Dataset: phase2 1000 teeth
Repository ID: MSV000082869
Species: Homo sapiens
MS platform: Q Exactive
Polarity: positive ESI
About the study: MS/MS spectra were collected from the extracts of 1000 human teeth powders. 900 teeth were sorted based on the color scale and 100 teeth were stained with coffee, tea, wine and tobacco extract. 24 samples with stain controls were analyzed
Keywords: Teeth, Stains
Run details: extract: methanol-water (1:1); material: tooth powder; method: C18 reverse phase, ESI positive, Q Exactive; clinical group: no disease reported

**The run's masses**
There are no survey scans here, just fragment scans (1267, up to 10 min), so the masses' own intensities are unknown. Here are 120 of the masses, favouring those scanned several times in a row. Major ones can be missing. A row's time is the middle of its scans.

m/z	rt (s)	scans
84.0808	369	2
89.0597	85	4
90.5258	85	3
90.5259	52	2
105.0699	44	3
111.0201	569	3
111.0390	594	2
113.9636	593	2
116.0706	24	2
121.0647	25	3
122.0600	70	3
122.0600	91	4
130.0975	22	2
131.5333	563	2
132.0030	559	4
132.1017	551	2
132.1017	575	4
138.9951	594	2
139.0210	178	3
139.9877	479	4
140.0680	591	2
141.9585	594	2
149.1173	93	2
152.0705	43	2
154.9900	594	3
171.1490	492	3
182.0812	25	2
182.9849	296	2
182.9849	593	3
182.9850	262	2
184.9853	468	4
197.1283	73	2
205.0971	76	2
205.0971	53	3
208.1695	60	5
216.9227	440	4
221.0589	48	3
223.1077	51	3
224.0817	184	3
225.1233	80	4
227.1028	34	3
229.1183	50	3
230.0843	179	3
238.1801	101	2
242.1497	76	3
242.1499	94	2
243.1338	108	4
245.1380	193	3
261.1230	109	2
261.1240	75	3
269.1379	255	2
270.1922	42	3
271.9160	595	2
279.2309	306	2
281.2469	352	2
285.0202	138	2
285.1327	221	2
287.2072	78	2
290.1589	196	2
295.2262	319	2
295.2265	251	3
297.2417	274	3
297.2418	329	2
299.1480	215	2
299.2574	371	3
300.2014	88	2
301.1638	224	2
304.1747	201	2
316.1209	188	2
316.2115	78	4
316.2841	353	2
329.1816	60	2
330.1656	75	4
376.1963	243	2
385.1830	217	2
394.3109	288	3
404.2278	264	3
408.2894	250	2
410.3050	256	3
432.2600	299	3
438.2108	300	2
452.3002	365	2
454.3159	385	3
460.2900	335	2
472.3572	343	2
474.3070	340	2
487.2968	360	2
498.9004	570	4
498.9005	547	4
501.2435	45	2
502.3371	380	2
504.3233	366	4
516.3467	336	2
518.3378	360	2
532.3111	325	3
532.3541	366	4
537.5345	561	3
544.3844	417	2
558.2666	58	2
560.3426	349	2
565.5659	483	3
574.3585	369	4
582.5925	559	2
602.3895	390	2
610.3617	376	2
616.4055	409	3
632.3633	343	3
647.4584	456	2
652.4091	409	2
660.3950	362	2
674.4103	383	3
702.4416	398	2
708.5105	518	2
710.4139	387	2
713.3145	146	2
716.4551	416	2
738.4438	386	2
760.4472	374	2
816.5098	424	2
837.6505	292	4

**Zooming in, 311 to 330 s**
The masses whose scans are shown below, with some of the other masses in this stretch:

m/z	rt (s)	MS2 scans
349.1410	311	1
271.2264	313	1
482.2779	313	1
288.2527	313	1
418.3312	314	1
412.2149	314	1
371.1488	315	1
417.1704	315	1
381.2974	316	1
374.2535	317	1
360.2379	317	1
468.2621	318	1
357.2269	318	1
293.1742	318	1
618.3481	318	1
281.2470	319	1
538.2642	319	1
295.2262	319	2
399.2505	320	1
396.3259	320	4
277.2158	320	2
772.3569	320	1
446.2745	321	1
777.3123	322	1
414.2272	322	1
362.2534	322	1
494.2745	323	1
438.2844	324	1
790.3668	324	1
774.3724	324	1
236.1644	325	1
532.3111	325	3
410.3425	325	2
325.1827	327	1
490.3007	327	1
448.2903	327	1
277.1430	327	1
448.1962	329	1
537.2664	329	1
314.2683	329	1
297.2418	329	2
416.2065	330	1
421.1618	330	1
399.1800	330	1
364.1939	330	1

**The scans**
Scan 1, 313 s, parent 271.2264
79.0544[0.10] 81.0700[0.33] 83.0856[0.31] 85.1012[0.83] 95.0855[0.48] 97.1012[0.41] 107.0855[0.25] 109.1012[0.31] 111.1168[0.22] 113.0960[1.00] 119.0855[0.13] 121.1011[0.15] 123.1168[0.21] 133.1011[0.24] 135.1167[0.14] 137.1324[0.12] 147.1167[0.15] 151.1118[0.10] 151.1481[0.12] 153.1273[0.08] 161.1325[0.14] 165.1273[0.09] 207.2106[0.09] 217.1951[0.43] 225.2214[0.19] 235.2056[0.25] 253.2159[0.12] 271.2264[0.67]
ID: Ion formula C16H31O3+; adduct and structure open. Confidence 1.00.
Peaks: 271.2264 precursor | 253.2159 C16H29O2+ loss of H2O | 235.2056 C16H27O+ loss of 2 H2O | 225.2214 C15H29O+ loss of CH2O2 | 217.1951 C16H25+ loss of 3 H2O | 207.2106 C15H27+ loss of CH2O2 + H2O | 153.1273 C10H17O+ | 151.1481 C11H19+ | 147.1167 C11H15+ | 137.1324 C10H17+ | 135.1167 C10H15+ | 133.1011 C10H13+ | 123.1168 C9H15+ | 121.1011 C9H13+ | 119.0855 C9H11+ | 113.0960 C7H13O+ | 111.1168 C8H15+ | 109.1012 C8H13+ | 107.0855 C8H11+ | 97.1012 C7H13+ | 95.0855 C7H11+ | 85.1012 C6H13+ | 83.0856 C6H11+ | 81.0700 C6H9+ | 79.0544 C6H7+

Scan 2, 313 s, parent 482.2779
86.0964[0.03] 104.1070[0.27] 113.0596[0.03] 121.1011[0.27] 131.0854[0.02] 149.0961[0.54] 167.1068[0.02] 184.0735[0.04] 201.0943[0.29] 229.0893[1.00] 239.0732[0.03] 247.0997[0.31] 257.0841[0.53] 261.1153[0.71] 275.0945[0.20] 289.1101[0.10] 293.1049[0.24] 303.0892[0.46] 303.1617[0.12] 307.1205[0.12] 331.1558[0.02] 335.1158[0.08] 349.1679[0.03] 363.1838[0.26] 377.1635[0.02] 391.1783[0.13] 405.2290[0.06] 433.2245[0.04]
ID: Low-mass fragments fit 149.0961 C10H13O+, 121.1011 C9H13+, 104.1070 C5H14NO+. Possible markers: 104.1070 (choline).

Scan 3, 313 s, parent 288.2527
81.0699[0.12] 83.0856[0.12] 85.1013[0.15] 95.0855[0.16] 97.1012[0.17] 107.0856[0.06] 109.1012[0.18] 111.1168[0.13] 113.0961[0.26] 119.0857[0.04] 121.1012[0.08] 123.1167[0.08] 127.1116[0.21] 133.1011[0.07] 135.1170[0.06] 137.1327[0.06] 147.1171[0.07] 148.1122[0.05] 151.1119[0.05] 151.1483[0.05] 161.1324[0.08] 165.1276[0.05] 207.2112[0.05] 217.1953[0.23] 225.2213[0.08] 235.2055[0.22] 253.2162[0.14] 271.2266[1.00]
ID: Ion formula C16H34NO3+; adduct and structure open. Confidence 0.99.
Peaks: 271.2266 C16H31O3+ loss of NH3 | 253.2162 C16H29O2+ loss of H2O + NH3 | 235.2055 C16H27O+ loss of 2 H2O + NH3 | 225.2213 C15H29O+ loss of CH5NO2 | 217.1953 C16H25+ | 207.2112 C15H27+ | 151.1483 C11H19+ | 151.1119 C10H15O+ | 147.1171 C11H15+ | 137.1327 C10H17+ | 135.1170 C10H15+ | 133.1011 C10H13+ | 127.1116 C8H15O+ | 123.1167 C9H15+ | 121.1012 C9H13+ | 119.0857 C9H11+ | 113.0961 C7H13O+ | 111.1168 C8H15+ | 109.1012 C8H13+ | 107.0856 C8H11+ | 97.1012 C7H13+ | 95.0855 C7H11+ | 85.1013 C6H13+ | 83.0856 C6H11+ | 81.0699 C6H9+

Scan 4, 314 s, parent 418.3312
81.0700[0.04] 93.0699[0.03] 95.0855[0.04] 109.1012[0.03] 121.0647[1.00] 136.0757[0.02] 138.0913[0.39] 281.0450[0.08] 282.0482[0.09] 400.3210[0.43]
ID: Ion C26H44NO3+, likely [M+H]+ of C26H43NO3; structure open. Confidence 0.81.
Peaks: 400.3210 C26H42NO2+ loss of H2O | 138.0913 C8H12NO+ | 121.0647 C8H9O+ | 95.0855 C7H11+

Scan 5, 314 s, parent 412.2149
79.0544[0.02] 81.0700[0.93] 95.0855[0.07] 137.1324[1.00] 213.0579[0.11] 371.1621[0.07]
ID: Ion formula probably C21H34NO5S+. Confidence 0.51.
Peaks: 213.0579 C10H13O3S+ | 137.1324 C10H17+ | 95.0855 C7H11+ | 81.0700 C6H9+

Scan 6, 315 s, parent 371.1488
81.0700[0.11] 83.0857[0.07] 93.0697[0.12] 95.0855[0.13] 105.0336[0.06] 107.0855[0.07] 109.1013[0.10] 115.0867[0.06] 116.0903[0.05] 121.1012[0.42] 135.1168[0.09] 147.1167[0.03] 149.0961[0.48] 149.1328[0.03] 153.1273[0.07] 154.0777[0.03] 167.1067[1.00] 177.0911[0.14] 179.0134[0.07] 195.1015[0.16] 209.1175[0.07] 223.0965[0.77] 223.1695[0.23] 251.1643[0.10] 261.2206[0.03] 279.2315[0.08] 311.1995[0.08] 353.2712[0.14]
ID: Tentative formulas, best first: C21H23O6+ 0.82. Under C21H23O6+: peaks explained: 223.0965 C12H15O4+, 209.1175 C12H17O3+, 195.1015 C11H15O3+, 177.0911 C11H13O2+, 167.1067 C10H15O2+, 153.1273 C10H17O+, 149.0961 C10H13O+, 135.1168 C10H15+, 121.1012 C9H13+, 109.1013 C8H13+, 107.0855 C8H11+, 105.0336 C7H5O+, 95.0855 C7H11+, 93.0697 C7H9+, 83.0857 C6H11+, 81.0700 C6H9+.

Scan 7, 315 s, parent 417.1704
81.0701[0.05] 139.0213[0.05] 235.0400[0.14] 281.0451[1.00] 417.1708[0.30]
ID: Unknown.

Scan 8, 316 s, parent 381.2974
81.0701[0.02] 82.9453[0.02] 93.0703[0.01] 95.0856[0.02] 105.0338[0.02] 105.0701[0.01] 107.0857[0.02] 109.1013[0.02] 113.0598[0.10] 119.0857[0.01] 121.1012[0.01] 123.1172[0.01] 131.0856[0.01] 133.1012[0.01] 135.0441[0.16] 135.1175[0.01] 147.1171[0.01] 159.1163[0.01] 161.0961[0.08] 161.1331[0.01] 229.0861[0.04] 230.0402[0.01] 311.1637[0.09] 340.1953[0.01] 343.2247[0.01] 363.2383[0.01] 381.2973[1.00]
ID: Low-mass fragments fit 133.1012 C10H13+, 121.1012 C9H13+, 113.0598 C6H9O2+, 109.1013 C8H13+, 107.0857 C8H11+, 95.0856 C7H11+, 81.0701 C6H9+.

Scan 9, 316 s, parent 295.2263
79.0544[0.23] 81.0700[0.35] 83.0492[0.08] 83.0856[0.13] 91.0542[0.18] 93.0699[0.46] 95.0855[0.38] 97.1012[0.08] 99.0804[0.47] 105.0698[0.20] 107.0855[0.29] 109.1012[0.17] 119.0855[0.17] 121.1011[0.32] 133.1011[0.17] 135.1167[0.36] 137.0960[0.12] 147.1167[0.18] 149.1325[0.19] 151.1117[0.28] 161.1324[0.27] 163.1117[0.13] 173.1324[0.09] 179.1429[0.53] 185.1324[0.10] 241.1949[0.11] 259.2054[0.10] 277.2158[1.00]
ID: Ion C18H31O3+, likely [M+H]+ of C18H30O3; structure open. Confidence 0.91.
Peaks: 277.2158 C18H29O2+ loss of H2O | 259.2054 C18H27O+ loss of 2 H2O | 241.1949 C18H25+ loss of 3 H2O | 179.1429 C12H19O+ | 163.1117 C11H15O+ | 161.1324 C12H17+ | 151.1117 C10H15O+ | 149.1325 C11H17+ | 147.1167 C11H15+ | 137.0960 C9H13O+ | 135.1167 C10H15+ | 133.1011 C10H13+ | 121.1011 C9H13+ | 119.0855 C9H11+ | 109.1012 C8H13+ | 107.0855 C8H11+ | 105.0698 C8H9+ | 99.0804 C6H11O+ | 97.1012 C7H13+ | 95.0855 C7H11+ | 93.0699 C7H9+ | 91.0542 C7H7+ | 83.0856 C6H11+ | 83.0492 C5H7O+ | 81.0700 C6H9+ | 79.0544 C6H7+

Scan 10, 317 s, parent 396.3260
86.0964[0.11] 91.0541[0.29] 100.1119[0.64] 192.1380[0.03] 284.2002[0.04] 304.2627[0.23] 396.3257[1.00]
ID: Ion C27H42NO+, likely [M]+ of C27H42NO; structure open. Confidence 0.95.
Peaks: 396.3257 precursor | 304.2627 C20H34NO+ loss of C7H8 | 284.2002 C19H26NO+ | 100.1119 C6H14N+ | 91.0541 C7H7+ | 86.0964 C5H12N+
Possible structures for C27H42NO [M]+ (probability): CC[N+](CC)(CCOc1ccc(C(C)(C)CC(C)(C)C)cc1)Cc1ccccc1: 0.50 | octafonium, CC[N+](CC)(CCOc1ccc(CC(C)(C)CC(C)C)cc1)Cc1ccccc1: 0.23 | other: 0.27

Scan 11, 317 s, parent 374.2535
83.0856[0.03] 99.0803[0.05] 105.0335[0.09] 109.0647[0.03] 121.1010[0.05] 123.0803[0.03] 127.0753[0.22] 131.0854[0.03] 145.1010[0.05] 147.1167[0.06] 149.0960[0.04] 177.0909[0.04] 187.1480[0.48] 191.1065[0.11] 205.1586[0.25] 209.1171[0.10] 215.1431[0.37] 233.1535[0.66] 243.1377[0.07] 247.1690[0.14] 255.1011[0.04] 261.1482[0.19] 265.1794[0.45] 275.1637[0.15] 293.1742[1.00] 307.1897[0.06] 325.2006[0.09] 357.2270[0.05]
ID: Ion C19H36NO6+, likely [M+NH4]+ of C19H32O6; structure open. Confidence 0.96.
Peaks: 357.2270 C19H33O6+ loss of NH3 | 325.2006 C18H29O5+ | 307.1897 C18H27O4+ | 293.1742 C17H25O4+ | 275.1637 C17H23O3+ | 265.1794 C16H25O3+ | 261.1482 C16H21O3+ | 247.1690 C16H23O2+ | 243.1377 C16H19O2+ | 205.1586 C14H21O+ | 191.1065 C12H15O2+ | 187.1480 C14H19+ | 149.0960 C10H13O+ | 147.1167 C11H15+ | 145.1010 C11H13+ | 127.0753 C7H11O2+ | 121.1010 C9H13+ | 105.0335 C7H5O+ | 99.0803 C6H11O+

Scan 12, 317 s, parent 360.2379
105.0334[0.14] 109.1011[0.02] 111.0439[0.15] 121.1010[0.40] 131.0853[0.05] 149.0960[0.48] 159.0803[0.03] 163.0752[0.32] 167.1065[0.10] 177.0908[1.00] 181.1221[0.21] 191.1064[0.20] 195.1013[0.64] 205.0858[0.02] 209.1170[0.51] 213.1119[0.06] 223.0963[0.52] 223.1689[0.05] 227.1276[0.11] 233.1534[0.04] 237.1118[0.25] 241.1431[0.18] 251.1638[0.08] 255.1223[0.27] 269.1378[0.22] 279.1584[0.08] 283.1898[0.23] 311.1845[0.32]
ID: Ion formula probably C18H34NO6+. Confidence 0.59.
Peaks: 311.1845 C17H27O5+ | 283.1898 C16H27O4+ loss of C2H7NO2 | 279.1584 C16H23O4+ | 251.1638 C15H23O3+ | 241.1431 C13H21O4+ | 227.1276 C12H19O4+ | 223.1689 C14H23O2+ | 213.1119 C11H17O4+ | 195.1013 C11H15O3+ | 191.1064 C12H15O2+ | 181.1221 C11H17O2+ | 177.0908 C11H13O2+ | 167.1065 C10H15O2+ | 163.0752 C10H11O2+ | 149.0960 C10H13O+ | 131.0853 C10H11+ | 121.1010 C9H13+ | 111.0439 C6H7O2+ | 105.0334 C7H5O+

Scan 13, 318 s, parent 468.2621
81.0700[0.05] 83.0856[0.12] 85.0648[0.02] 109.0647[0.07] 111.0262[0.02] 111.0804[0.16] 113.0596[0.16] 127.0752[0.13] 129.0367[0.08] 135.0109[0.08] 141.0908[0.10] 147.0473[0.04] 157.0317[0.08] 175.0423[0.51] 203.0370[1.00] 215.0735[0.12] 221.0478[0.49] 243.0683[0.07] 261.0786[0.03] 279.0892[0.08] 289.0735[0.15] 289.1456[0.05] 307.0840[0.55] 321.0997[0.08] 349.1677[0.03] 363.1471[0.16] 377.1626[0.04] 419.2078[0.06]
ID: Ion formula probably C27H40ClNNaO2+. This ion alone may not settle the call.

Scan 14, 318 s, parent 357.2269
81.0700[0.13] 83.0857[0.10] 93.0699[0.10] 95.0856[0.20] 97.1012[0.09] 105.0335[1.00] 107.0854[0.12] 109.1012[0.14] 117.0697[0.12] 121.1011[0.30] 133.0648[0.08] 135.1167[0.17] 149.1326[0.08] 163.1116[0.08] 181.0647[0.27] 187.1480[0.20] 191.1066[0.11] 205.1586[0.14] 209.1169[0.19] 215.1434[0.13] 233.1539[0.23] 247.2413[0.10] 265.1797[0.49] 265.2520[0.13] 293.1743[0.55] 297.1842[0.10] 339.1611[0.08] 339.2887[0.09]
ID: Appears at about the same time as scan 11, and the two masses fit one molecule, C19H32O6, as [M+NH4]+ there and [M+H]+ here. So this ion is probably C19H33O6+.
Peaks: 293.1743 C17H25O4+ | 265.1797 C16H25O3+ loss of C3H8O3 | 209.1169 C12H17O3+ | 205.1586 C14H21O+ | 191.1066 C12H15O2+ | 187.1480 C14H19+ | 181.0647 C13H9O+ | 163.1116 C11H15O+ | 149.1326 C11H17+ | 135.1167 C10H15+ | 133.0648 C9H9O+ | 121.1011 C9H13+ | 117.0697 C9H9+ | 109.1012 C8H13+ | 107.0854 C8H11+ | 105.0335 C7H5O+ | 97.1012 C7H13+ | 95.0856 C7H11+ | 93.0699 C7H9+ | 83.0857 C6H11+ | 81.0700 C6H9+

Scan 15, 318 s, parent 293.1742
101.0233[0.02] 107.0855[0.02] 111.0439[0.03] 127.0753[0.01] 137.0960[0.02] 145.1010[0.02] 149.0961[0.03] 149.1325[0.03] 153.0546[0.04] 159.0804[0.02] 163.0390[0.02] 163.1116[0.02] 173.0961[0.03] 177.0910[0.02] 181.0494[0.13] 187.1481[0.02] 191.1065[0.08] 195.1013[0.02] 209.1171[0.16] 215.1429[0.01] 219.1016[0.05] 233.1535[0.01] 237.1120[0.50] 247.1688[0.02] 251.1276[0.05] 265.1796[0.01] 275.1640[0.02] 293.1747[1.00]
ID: Ion formula C17H25O4+; adduct and structure open. Confidence 0.99.
Peaks: 293.1747 precursor | 251.1276 C14H19O4+ loss of C3H6 | 237.1120 C13H17O4+ loss of C4H8 | 219.1016 C13H15O3+ loss of C4H10O | 209.1171 C12H17O3+ loss of C5H8O | 195.1013 C11H15O3+ loss of C6H10O | 191.1065 C12H15O2+ | 181.0494 C9H9O4+ | 173.0961 C12H13O+ | 163.1116 C11H15O+ | 159.0804 C11H11O+ | 153.0546 C8H9O3+ | 149.1325 C11H17+ | 149.0961 C10H13O+ | 111.0439 C6H7O2+ | 107.0855 C8H11+

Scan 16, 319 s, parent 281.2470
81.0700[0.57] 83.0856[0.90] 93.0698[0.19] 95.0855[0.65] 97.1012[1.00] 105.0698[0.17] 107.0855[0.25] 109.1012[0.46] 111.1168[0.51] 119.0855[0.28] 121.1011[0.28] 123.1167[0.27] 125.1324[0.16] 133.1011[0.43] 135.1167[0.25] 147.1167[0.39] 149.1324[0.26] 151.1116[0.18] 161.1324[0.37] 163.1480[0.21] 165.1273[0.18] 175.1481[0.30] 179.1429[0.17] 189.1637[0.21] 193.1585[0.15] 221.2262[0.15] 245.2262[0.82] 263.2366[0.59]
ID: Ion formula C18H33O2+; adduct and structure open. Confidence 1.00.
Peaks: 263.2366 C18H31O+ loss of H2O | 245.2262 C18H29+ loss of 2 H2O | 221.2262 C16H29+ loss of C2H4O2 | 193.1585 C13H21O+ loss of C5H12O | 179.1429 C12H19O+ | 165.1273 C11H17O+ | 163.1480 C12H19+ | 151.1116 C10H15O+ | 149.1324 C11H17+ | 147.1167 C11H15+ | 135.1167 C10H15+ | 133.1011 C10H13+ | 125.1324 C9H17+ | 123.1167 C9H15+ | 121.1011 C9H13+ | 119.0855 C9H11+ | 111.1168 C8H15+ | 109.1012 C8H13+ | 107.0855 C8H11+ | 105.0698 C8H9+ | 97.1012 C7H13+ | 95.0855 C7H11+ | 93.0698 C7H9+ | 83.0856 C6H11+ | 81.0700 C6H9+

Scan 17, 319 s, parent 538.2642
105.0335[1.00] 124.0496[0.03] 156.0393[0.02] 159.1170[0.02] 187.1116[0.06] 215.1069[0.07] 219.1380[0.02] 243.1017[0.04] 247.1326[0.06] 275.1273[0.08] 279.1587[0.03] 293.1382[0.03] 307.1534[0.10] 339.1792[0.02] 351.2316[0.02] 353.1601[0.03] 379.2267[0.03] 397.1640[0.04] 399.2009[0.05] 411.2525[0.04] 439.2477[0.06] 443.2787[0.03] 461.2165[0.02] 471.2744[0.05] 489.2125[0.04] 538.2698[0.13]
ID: Ion formula probably C27H40NO10+. Confidence 0.70.
Peaks: 538.2698 precursor | 411.2525 C26H35O4+ | 399.2009 C20H31O8+ | 307.1534 C17H23O5+ | 275.1273 C16H19O4+ | 247.1326 C15H19O3+ | 215.1069 C14H15O2+ | 187.1116 C13H15O+ | 105.0335 C7H5O+

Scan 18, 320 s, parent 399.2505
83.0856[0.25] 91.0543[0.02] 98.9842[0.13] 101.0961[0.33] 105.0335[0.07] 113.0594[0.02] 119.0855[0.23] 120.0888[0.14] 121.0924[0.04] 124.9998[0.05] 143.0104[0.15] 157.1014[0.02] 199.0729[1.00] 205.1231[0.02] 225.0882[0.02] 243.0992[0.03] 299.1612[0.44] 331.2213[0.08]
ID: Formula C18H39O7P, ion [M+H]+. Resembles Tri(butoxyethyl)phosphate (C(CCC)OCCOP(=O)(OCCOCCCC)OCCOCCCC) but not peak for peak; possibly an isomer.
Peaks: 299.1612 C12H28O6P+ | 243.0992 C8H20O6P+ | 225.0882 C8H18O5P+ | 199.0729 C6H16O5P+ | 143.0104 C2H8O5P+ | 124.9998 C2H6O4P+ | 101.0961 C6H13O+ | 98.9842 H4O4P+ | 83.0856 C6H11+

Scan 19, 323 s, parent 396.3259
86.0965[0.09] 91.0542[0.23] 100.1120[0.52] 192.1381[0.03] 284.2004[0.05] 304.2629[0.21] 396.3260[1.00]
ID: Ion C27H42NO+, likely [M]+ of C27H42NO; structure open. Confidence 0.95.
Peaks: 396.3260 precursor | 304.2629 C20H34NO+ loss of C7H8 | 284.2004 C19H26NO+ | 192.1381 C12H18NO+ | 100.1120 C6H14N+ | 91.0542 C7H7+ | 86.0965 C5H12N+
Possible structures for C27H42NO [M]+ (probability): CC[N+](CC)(CCOc1ccc(C(C)(C)CC(C)(C)C)cc1)Cc1ccccc1: 0.50 | octafonium, CC[N+](CC)(CCOc1ccc(CC(C)(C)CC(C)C)cc1)Cc1ccccc1: 0.23 | other: 0.27

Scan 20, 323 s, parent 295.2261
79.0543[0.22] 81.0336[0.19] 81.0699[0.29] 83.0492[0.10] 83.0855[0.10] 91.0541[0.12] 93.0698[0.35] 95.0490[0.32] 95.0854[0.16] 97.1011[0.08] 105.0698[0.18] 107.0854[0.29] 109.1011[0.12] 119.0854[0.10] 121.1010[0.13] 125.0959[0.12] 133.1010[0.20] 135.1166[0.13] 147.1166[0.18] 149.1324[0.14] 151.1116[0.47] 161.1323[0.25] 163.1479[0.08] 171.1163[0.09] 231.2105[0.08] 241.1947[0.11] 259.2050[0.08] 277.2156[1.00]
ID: A weak lead: FA 18:3;O, C18H30O3, [M+H]+. Confidence 0.55.
Peaks: 277.2156 C18H29O2+ loss of H2O | 259.2050 C18H27O+ loss of 2 H2O | 241.1947 C18H25+ loss of 3 H2O | 231.2105 C17H27+ loss of CH2O2 + H2O | 163.1479 C12H19+ | 161.1323 C12H17+ | 151.1116 C10H15O+ | 149.1324 C11H17+ | 147.1166 C11H15+ | 135.1166 C10H15+ | 133.1010 C10H13+ | 125.0959 C8H13O+ | 121.1010 C9H13+ | 119.0854 C9H11+ | 109.1011 C8H13+ | 107.0854 C8H11+ | 105.0698 C8H9+ | 97.1011 C7H13+ | 95.0854 C7H11+ | 95.0490 C6H7O+ | 93.0698 C7H9+ | 91.0541 C7H7+ | 83.0855 C6H11+ | 83.0492 C5H7O+ | 81.0699 C6H9+ | 81.0336 C5H5O+ | 79.0543 C6H7+

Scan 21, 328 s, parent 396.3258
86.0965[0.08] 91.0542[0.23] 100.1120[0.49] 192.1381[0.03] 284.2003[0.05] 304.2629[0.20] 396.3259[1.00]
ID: Ion C27H42NO+, likely [M]+ of C27H42NO; structure open. Confidence 0.95.
Peaks: 396.3259 precursor | 304.2629 C20H34NO+ loss of C7H8 | 284.2003 C19H26NO+ | 192.1381 C12H18NO+ | 100.1120 C6H14N+ | 91.0542 C7H7+ | 86.0965 C5H12N+
Possible structures for C27H42NO [M]+ (probability): CC[N+](CC)(CCOc1ccc(C(C)(C)CC(C)(C)C)cc1)Cc1ccccc1: 0.50 | octafonium, CC[N+](CC)(CCOc1ccc(CC(C)(C)CC(C)C)cc1)Cc1ccccc1: 0.23 | other: 0.27

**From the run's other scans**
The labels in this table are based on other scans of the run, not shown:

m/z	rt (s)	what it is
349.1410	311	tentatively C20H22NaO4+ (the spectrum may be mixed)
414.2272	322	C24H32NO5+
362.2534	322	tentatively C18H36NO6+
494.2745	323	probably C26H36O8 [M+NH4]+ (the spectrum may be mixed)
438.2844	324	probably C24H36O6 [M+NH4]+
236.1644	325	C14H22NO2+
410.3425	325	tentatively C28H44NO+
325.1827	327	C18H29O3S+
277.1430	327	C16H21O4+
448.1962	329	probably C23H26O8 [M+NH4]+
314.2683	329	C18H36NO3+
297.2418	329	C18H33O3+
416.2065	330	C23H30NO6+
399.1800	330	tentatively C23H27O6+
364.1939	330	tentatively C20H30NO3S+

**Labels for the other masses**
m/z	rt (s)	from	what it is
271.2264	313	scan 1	C16H31O3+
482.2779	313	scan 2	unknown
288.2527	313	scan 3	C16H34NO3+
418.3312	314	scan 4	probably C26H43NO3 [M+H]+
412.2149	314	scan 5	tentatively C21H34NO5S+
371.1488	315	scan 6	unknown
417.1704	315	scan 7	unknown
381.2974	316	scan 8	unknown
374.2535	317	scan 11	probably C19H32O6 [M+NH4]+
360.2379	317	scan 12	tentatively C18H34NO6+
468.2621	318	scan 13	tentatively C27H40ClNNaO2+
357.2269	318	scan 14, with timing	probably [M+H]+ of the molecule that gives 374.2535 (C19H32O6)
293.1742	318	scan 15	C17H25O4+
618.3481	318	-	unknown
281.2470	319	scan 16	C18H33O2+
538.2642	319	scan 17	tentatively C27H40NO10+
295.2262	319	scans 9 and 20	tentatively FA 18:3;O, C18H30O3 [M+H]+
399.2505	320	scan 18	tentatively Tri(butoxyethyl)phosphate or an isomer, C18H39O7P [M+H]+, usually a lab contaminant
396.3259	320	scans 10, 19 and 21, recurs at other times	probably C27H42NO [M]+ (perhaps background, or a peak's tail)
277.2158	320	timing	probably [M+H-H2O]+ of the molecule that gives 295.2262 (tentatively FA 18:3;O)
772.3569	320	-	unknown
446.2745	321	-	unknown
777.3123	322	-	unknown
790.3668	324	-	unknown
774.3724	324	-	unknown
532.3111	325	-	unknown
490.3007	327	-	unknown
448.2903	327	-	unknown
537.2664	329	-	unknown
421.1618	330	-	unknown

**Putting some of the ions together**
- At 317 s, 2 masses probably come from one molecule, C19H32O6: 374.2535 [M+NH4]+ and 357.2269 [M+H]+.
- At 319 s, 2 masses probably come from one molecule, tentatively FA 18:3;O (C18H30O3): 295.2262 [M+H]+ and 277.2158 [M+H-H2O]+.